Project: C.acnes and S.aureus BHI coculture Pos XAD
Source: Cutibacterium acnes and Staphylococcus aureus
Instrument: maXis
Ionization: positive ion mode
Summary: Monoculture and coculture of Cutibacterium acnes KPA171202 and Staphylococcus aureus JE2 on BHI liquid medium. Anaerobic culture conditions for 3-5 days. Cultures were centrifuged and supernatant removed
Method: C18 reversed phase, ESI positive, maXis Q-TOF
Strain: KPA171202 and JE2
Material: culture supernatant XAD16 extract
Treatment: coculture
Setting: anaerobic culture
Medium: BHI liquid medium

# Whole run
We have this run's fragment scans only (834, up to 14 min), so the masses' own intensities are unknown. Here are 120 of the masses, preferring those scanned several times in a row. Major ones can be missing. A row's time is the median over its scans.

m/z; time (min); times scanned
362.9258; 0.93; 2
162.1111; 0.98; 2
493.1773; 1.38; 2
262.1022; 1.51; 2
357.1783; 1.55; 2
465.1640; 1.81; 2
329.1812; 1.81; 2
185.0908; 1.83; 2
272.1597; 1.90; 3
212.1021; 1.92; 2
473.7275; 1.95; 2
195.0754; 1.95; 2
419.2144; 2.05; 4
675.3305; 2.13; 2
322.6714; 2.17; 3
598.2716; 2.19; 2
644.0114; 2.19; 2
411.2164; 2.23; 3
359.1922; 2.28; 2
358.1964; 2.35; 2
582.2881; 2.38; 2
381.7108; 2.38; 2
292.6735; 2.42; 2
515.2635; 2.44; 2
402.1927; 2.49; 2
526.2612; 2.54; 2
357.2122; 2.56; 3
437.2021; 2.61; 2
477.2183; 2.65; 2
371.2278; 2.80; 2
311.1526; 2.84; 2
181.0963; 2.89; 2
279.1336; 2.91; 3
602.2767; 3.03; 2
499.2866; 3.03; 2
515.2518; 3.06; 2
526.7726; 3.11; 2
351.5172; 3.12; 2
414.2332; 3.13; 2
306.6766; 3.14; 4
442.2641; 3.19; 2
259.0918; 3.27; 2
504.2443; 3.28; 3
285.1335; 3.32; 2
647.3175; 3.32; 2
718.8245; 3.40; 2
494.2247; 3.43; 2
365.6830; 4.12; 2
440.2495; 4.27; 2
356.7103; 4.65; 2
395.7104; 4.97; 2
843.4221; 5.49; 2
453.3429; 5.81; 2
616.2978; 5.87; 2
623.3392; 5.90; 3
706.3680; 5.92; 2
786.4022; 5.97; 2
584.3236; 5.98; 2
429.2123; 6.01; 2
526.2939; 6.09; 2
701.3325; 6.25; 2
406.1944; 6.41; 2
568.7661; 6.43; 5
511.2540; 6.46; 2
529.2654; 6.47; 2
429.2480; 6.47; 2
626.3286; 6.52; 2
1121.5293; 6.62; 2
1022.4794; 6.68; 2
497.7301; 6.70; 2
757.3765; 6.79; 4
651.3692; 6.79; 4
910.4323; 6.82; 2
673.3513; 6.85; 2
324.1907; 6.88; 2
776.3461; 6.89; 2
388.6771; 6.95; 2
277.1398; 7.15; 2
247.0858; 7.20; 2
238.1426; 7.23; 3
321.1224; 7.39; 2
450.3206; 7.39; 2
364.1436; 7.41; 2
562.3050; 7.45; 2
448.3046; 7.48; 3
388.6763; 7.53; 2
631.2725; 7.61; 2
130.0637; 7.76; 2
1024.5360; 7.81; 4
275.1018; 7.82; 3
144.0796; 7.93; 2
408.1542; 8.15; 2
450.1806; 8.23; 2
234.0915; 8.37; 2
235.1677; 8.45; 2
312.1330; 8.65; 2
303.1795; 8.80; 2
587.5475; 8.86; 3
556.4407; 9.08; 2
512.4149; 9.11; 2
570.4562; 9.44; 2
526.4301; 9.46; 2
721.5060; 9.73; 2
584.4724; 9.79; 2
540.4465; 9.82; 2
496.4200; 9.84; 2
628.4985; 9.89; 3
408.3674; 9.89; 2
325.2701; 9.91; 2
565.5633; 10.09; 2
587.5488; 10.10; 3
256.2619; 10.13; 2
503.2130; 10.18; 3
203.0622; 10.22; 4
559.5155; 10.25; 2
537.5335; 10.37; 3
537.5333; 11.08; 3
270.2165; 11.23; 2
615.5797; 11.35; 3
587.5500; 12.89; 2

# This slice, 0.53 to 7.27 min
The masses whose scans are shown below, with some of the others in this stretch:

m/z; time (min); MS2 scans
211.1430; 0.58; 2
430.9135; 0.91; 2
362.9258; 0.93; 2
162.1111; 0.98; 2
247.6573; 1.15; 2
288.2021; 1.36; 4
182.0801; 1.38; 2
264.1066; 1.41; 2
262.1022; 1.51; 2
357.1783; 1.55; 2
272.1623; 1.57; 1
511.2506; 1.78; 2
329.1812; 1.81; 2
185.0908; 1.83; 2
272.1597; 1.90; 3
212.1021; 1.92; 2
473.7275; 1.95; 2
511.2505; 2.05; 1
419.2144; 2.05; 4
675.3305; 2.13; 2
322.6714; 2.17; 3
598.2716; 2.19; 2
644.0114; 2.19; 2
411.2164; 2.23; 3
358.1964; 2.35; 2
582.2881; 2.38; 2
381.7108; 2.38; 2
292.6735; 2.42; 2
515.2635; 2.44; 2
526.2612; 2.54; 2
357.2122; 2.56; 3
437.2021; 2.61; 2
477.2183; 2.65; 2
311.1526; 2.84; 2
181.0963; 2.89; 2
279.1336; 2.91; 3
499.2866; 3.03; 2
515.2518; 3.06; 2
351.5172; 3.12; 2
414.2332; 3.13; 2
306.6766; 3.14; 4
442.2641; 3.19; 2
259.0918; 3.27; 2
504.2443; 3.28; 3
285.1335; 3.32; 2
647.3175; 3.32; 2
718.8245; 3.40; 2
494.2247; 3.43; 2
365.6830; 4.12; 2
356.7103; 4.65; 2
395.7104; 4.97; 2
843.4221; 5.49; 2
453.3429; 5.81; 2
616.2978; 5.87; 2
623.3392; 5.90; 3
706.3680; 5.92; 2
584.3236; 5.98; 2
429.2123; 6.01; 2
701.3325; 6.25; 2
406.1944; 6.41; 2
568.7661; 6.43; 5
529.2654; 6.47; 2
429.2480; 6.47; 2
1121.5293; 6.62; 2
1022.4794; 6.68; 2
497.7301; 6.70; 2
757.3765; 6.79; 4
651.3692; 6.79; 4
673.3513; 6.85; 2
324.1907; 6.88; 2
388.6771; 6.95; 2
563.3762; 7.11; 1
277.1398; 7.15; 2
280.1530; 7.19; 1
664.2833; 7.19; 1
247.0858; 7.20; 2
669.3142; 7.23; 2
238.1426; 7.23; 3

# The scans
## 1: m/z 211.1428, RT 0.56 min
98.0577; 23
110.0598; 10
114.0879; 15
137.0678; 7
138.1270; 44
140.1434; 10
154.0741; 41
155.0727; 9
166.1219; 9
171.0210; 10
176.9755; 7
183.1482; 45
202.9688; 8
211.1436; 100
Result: Tentative composition C11H19N2O2+.

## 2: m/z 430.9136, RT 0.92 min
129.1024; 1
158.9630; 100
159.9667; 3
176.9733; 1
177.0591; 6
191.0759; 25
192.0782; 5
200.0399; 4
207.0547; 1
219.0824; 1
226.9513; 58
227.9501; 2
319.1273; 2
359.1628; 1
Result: Likely salt cluster ion. Confidence 0.95.

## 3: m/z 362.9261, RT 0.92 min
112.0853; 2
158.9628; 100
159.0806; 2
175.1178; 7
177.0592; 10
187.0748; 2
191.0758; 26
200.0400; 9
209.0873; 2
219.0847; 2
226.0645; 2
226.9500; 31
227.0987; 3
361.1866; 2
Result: Likely salt cluster ion. Confidence 0.96.

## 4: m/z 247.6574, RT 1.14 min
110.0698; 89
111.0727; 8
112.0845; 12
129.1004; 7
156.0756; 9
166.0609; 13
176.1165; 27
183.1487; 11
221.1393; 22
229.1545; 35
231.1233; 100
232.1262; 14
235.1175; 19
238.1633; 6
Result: Unassigned.

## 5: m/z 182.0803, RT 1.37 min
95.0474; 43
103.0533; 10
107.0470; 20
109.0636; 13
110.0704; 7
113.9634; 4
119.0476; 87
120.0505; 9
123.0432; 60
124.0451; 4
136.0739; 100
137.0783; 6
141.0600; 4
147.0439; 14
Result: Neutral losses: H2O + NH3 to 147.0439, CH2O2 to 136.0739, C2H5NO2 to 107.0470. Small ions: 123.0432 C7H7O2+, 110.0704 C5H8N3+, 103.0533 C8H7+.

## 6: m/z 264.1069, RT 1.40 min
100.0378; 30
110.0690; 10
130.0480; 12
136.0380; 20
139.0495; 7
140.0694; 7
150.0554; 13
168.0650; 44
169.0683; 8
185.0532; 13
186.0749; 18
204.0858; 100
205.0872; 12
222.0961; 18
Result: Ion C10H18NO7+, likely [M+H]+ of C10H17NO7; structure open. This scan alone may not settle the call. Confidence 0.81.
Annotated peaks: 222.0961 = C8H16NO6+; 204.0858 = C8H14NO5+; 186.0749 = C8H12NO4+; 168.0650 = C8H10NO3+; 140.0694 = C7H10NO2+; 136.0380 = C7H6NO2+; 100.0378 = C4H6NO2+

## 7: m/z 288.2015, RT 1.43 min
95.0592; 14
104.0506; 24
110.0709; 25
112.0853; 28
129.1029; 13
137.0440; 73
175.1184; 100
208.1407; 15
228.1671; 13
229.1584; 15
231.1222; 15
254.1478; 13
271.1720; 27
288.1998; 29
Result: Ion C12H26N5O3+, likely [M+H]+ of C12H25N5O3; structure open. Confidence 0.89. Class: Carboxylic acids and derivatives. This scan alone may not settle the call.
Annotated peaks: 288.1998 = precursor; 175.1184 = C6H15N4O2+; 137.0440 = C5H5N4O+; 112.0853 = C5H10N3+; 110.0709 = C5H8N3+; 95.0592 = C5H7N2+

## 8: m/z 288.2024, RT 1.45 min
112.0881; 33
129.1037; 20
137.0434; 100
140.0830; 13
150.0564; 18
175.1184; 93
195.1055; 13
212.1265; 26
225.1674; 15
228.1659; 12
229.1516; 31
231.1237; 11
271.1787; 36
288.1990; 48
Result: Tentative composition C12H26N5O3+. This scan alone may not settle the call.

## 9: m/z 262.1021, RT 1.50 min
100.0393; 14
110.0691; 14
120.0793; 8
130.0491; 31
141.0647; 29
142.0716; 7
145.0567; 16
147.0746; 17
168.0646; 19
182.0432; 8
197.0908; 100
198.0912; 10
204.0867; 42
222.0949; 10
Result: Ion C9H16N3O6+, likely [M+H]+ of C9H15N3O6; structure open.

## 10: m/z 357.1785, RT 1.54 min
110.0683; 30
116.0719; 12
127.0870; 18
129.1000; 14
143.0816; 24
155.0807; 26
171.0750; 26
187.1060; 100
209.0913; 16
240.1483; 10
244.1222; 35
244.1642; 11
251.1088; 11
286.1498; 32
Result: Small ions: 171.0750 C7H11N2O3+, 155.0807 C7H11N2O2+.

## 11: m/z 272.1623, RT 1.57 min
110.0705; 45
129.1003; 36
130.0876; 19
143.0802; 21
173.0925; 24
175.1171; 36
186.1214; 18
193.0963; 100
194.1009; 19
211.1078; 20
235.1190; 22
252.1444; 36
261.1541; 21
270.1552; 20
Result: Small ions: 110.0705 C5H8N3+. Possible markers: 110.0705 (histidine immonium).

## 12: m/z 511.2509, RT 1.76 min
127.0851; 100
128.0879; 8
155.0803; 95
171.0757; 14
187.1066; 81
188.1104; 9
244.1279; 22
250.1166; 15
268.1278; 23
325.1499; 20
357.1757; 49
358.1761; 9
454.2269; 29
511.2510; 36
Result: Tentatively CC(NC(=O)C1CCCN1C(=O)CNC(=O)C1CC(O)CN1C(=O)C1CCCN1C(=O)CN)C(=O)O or a related isomer (C22H34N6O8, [M+H]+). Confidence 0.57. Class: Polypeptides.
Annotated peaks: 511.2510 = precursor; 454.2269 = C20H32N5O7+; 357.1757 = C15H25N4O6+; 268.1278 = C12H18N3O4+; 250.1166 = C12H16N3O3+; 244.1279 = C10H18N3O4+; 187.1066 = C8H15N2O3+; 171.0757 = C7H11N2O3+; 155.0803 = C7H11N2O2+; 127.0851 = C6H11N2O+

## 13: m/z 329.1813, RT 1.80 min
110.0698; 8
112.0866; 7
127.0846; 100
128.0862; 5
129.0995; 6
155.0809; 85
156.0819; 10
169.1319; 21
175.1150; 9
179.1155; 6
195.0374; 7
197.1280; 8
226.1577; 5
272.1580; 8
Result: Tentative composition C14H25N4O5+. Another ion of the same compound would help confirm this. Confidence 0.73.
Annotated peaks: 272.1580 = C12H22N3O4+; 197.1280 = C10H17N2O2+; 169.1319 = C9H17N2O+; 155.0809 = C7H11N2O2+; 112.0866 = C5H10N3+; 110.0698 = C5H8N3+

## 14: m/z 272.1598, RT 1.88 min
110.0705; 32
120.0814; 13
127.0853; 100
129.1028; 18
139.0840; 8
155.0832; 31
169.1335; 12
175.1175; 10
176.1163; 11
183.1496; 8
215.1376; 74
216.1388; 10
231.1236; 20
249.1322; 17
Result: Ion C12H22N3O4+, likely [M+H]+ of C12H21N3O4; structure open. Confidence 0.83.
Structure candidates for C12H21N3O4 [M+H]+, most likely first: 0.29 Gly-Pro-Val, CC(C)C(NC(=O)C1CCCN1C(=O)CN)C(=O)O; 0.71 none of these
Annotated peaks: 215.1376 = C10H19N2O3+; 176.1163 = C10H14N3+; 169.1335 = C9H17N2O+; 127.0853 = C6H11N2O+; 110.0705 = C5H8N3+

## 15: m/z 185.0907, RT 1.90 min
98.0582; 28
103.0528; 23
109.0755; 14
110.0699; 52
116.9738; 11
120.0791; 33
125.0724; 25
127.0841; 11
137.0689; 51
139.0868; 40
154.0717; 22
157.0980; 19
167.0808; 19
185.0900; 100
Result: Ion formula C8H13N2O3+; adduct and structure open. This scan alone may not settle the call.

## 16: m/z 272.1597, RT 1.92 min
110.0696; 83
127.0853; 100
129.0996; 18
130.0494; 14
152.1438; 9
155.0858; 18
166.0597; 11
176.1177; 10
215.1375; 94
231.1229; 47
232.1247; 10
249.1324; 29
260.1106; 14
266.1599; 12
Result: Ion C12H22N3O4+, likely [M+H]+ of C12H21N3O4; structure open. Confidence 0.87.
Structure candidates for C12H21N3O4 [M+H]+, most likely first: 0.29 Gly-Pro-Val, CC(C)C(NC(=O)C1CCCN1C(=O)CN)C(=O)O; 0.71 none of these
Annotated peaks: 215.1375 = C10H19N2O3+; 176.1177 = C10H14N3+; 130.0494 = C5H8NO3+; 127.0853 = C6H11N2O+; 110.0696 = C5H8N3+

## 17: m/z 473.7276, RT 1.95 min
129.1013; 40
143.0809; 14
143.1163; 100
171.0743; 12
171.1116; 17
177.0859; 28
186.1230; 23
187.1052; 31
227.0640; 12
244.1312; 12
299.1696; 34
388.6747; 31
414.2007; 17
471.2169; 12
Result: Small ions: 171.1116 C8H15N2O2+, 143.0809 C6H11N2O2+, 129.1013 C6H13N2O+.

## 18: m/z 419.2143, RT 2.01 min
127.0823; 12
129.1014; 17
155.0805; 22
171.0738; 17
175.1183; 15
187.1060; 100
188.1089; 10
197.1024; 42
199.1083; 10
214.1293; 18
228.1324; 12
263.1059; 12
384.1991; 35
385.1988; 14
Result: Small ions: 155.0805 C7H11N2O2+, 129.1014 C6H13N2O+.

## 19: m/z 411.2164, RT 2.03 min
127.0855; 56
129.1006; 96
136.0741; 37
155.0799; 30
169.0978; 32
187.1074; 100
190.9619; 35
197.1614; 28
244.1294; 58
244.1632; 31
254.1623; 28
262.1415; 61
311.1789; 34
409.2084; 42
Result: Small ions: 127.0855 C6H11N2O+.

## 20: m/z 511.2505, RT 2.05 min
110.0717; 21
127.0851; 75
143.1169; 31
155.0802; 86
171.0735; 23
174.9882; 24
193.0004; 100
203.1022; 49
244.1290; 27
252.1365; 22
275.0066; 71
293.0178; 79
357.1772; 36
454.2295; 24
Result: Ion C22H35N6O8+, likely [M+H]+ of C22H34N6O8; structure open. This scan alone may not settle the call. Confidence 0.73.
Structure candidates for C22H34N6O8 [M+H]+, most likely first: 0.45 CC(NC(=O)C1CCCN1C(=O)CNC(=O)C1CC(O)CN1C(=O)C1CCCN1C(=O)CN)C(=O)O; 0.55 none of these
Annotated peaks: 252.1365 = C17H18NO+; 171.0735 = C5H9N5O2+•; 155.0802 = C7H11N2O2+; 143.1169 = C7H15N2O+; 127.0851 = C6H11N2O+

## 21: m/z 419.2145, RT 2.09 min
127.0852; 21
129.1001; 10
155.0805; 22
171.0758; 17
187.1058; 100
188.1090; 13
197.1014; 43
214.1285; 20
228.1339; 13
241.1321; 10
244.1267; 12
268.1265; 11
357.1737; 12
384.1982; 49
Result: Small ions: 171.0758 C7H11N2O3+, 155.0805 C7H11N2O2+.

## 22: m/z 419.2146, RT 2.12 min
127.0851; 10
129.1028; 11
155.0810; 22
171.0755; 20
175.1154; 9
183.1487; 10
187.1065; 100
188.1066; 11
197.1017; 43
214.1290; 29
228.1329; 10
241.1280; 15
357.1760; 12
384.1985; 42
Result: Small ions: 171.0755 C7H11N2O3+, 155.0810 C7H11N2O2+.

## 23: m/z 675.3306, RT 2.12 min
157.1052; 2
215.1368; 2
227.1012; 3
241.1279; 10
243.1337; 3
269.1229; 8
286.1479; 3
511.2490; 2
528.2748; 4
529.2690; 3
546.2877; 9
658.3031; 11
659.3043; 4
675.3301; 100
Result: Ion C27H47N8O12+, likely [M+H]+ of C27H46N8O12; structure open. Confidence 0.88. Class: Polypeptides.
Structure candidates for C27H46N8O12 [M+H]+, most likely first: 0.16 CC(C)CC(NC(=O)C(CCC(=O)O)NC(=O)C(N)CCCN=C(N)N)C(=O)NC(CCC(=O)O)C(=O)NC(CCC(=O)O)C(=O)O; 0.05 CCC(C)C(NC(=O)C(CCC(=O)O)NC(=O)C(N)CCCNC(=N)N)C(=O)NC(CCC(=O)O)C(=O)NC(CCC(=O)O)C(=O)O (in silico); 0.79 none of these
Annotated peaks: 675.3301 = precursor; 658.3031 = C27H44N7O12+; 529.2690 = C21H37N8O8+; 286.1479 = C10H24NO8+; 269.1229 = C11H17N4O4+; 241.1279 = C10H17N4O3+; 227.1012 = C10H15N2O4+; 215.1368 = C10H19N2O3+

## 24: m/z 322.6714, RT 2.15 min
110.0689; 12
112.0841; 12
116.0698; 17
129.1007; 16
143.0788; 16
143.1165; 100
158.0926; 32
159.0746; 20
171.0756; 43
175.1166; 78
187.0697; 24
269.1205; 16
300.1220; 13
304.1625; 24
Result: Small ions: 116.0698 C5H10NO2+.

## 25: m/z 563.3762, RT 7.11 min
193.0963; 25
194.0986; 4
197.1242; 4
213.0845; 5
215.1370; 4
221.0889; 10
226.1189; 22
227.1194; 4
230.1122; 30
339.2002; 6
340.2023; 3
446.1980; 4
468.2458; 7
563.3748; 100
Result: No confident match or formula.

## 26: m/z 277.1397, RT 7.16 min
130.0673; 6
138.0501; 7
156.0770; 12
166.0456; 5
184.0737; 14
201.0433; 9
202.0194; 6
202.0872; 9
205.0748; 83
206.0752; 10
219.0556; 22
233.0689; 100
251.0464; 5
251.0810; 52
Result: Ion formula C14H22NaO4+; adduct and structure open. Another ion of the same compound would help confirm this. Much of the strong signal is not assigned to this ion.

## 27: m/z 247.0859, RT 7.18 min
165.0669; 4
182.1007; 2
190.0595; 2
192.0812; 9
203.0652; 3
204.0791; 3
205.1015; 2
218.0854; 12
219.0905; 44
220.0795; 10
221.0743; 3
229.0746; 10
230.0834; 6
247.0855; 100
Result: Ion C16H11N2O+, likely [M+H]+ of C16H10N2O; structure open. This scan alone may not settle the call. Confidence 0.86.
Annotated peaks: 247.0855 = precursor; 230.0834 = C16H10N2+•; 229.0746 = C16H9N2+; 219.0905 = C15H11N2+; 204.0791 = C15H10N+

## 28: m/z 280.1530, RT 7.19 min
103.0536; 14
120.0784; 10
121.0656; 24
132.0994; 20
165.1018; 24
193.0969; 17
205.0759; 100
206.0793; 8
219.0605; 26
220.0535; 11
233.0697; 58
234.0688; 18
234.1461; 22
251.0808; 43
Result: Tentative composition C15H22NO4+. Much of the strong signal is not assigned to this ion.

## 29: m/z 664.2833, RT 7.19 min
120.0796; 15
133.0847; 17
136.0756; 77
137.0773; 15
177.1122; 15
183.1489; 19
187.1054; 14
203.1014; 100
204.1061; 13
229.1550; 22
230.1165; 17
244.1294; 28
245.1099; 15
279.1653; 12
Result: Small ions: 136.0756 C8H10NO+, 120.0796 C8H10N+. Possible markers: 136.0756 (tyrosine immonium).

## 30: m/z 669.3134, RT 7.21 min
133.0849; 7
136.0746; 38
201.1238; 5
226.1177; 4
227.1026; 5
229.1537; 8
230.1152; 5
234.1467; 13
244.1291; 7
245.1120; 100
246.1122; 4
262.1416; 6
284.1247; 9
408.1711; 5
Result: Small ions: 136.0746 C8H10NO+, 133.0849 C6H13O3+. Possible markers: 136.0746 (tyrosine immonium).

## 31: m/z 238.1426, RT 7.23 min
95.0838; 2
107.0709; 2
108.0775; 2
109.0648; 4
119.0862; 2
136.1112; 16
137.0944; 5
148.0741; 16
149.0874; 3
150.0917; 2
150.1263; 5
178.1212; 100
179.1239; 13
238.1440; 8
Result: Ion C13H20NO3+, likely [M+H]+ of C13H19NO3; structure open. Confidence 0.85.
Annotated peaks: 238.1440 = precursor; 178.1212 = C11H16NO+; 150.1263 = C10H16N+; 148.0741 = C9H10NO+; 137.0944 = C9H13O+; 136.1112 = C9H14N+; 109.0648 = C7H9O+

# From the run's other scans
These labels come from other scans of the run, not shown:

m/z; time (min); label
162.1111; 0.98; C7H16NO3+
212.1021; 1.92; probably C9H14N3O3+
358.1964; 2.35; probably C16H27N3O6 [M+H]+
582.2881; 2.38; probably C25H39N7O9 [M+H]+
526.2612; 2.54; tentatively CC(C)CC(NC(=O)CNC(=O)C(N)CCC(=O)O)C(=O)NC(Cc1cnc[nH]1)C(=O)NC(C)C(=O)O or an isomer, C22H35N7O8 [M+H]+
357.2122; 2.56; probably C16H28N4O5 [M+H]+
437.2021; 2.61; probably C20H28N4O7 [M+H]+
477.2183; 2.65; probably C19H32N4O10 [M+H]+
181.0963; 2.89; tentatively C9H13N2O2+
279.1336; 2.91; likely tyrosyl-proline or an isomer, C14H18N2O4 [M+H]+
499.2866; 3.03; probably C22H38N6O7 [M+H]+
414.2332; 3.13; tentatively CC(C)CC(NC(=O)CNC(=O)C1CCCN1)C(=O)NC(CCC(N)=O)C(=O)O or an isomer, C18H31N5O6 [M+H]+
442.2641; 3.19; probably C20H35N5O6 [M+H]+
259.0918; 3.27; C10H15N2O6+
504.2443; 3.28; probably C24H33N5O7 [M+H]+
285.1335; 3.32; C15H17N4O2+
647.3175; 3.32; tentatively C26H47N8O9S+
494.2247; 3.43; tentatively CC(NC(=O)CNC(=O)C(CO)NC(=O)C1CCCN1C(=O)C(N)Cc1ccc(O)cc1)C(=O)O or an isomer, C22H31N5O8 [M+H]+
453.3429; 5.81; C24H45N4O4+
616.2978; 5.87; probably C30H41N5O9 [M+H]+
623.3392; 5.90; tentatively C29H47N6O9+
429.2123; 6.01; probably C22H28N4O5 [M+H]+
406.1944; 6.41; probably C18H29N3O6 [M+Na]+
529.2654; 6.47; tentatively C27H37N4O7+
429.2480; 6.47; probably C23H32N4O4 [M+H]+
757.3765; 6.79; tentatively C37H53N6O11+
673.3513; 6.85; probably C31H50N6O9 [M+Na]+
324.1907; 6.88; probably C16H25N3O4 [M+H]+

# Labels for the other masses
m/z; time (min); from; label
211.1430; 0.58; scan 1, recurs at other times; tentatively C11H19N2O2+ (perhaps background, or a peak's tail)
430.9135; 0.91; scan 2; probably a salt cluster ion
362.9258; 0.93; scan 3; probably a salt cluster ion
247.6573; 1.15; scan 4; unlabelled
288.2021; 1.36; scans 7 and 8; probably C12H25N5O3 [M+H]+
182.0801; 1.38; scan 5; unlabelled
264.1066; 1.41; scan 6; probably C10H17NO7 [M+H]+
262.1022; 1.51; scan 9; probably C9H15N3O6 [M+H]+
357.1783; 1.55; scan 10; unlabelled
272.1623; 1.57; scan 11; unlabelled
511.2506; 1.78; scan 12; tentatively CC(NC(=O)C1CCCN1C(=O)CNC(=O)C1CC(O)CN1C(=O)C1CCCN1C(=O)CN)C(=O)O or an isomer, C22H34N6O8 [M+H]+
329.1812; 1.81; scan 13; tentatively C14H25N4O5+
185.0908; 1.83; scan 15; probably C8H13N2O3+
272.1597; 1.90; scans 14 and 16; probably C12H21N3O4 [M+H]+
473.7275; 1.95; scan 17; unlabelled
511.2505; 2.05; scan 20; probably C22H34N6O8 [M+H]+
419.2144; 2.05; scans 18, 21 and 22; unlabelled
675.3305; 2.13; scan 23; probably C27H46N8O12 [M+H]+
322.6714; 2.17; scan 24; unlabelled
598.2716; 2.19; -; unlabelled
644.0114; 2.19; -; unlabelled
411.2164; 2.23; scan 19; unlabelled
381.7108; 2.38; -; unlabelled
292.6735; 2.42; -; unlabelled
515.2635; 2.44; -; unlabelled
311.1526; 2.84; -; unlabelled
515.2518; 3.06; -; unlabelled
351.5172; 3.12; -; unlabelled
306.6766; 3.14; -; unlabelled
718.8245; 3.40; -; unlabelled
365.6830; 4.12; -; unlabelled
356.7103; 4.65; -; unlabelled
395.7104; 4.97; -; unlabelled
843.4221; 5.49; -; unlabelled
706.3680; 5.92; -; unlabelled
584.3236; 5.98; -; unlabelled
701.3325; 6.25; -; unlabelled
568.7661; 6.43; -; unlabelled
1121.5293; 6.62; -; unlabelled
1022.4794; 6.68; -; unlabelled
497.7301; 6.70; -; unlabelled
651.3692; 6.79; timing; probably [M+H]+ of the molecule that gives 673.3513 (C31H50N6O9)
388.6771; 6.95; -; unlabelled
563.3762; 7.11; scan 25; unlabelled
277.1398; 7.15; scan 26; probably C14H22NaO4+ (the spectrum may be mixed)
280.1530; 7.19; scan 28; tentatively C15H22NO4+ (the spectrum may be mixed)
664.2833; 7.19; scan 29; unlabelled
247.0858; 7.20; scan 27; probably C16H10N2O [M+H]+
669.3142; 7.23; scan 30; unlabelled
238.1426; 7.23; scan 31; probably C13H19NO3 [M+H]+

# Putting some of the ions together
- At 6.85 min, 2 masses probably come from one molecule, C31H50N6O9: 673.3513 [M+Na]+ and 651.3692 [M+H]+.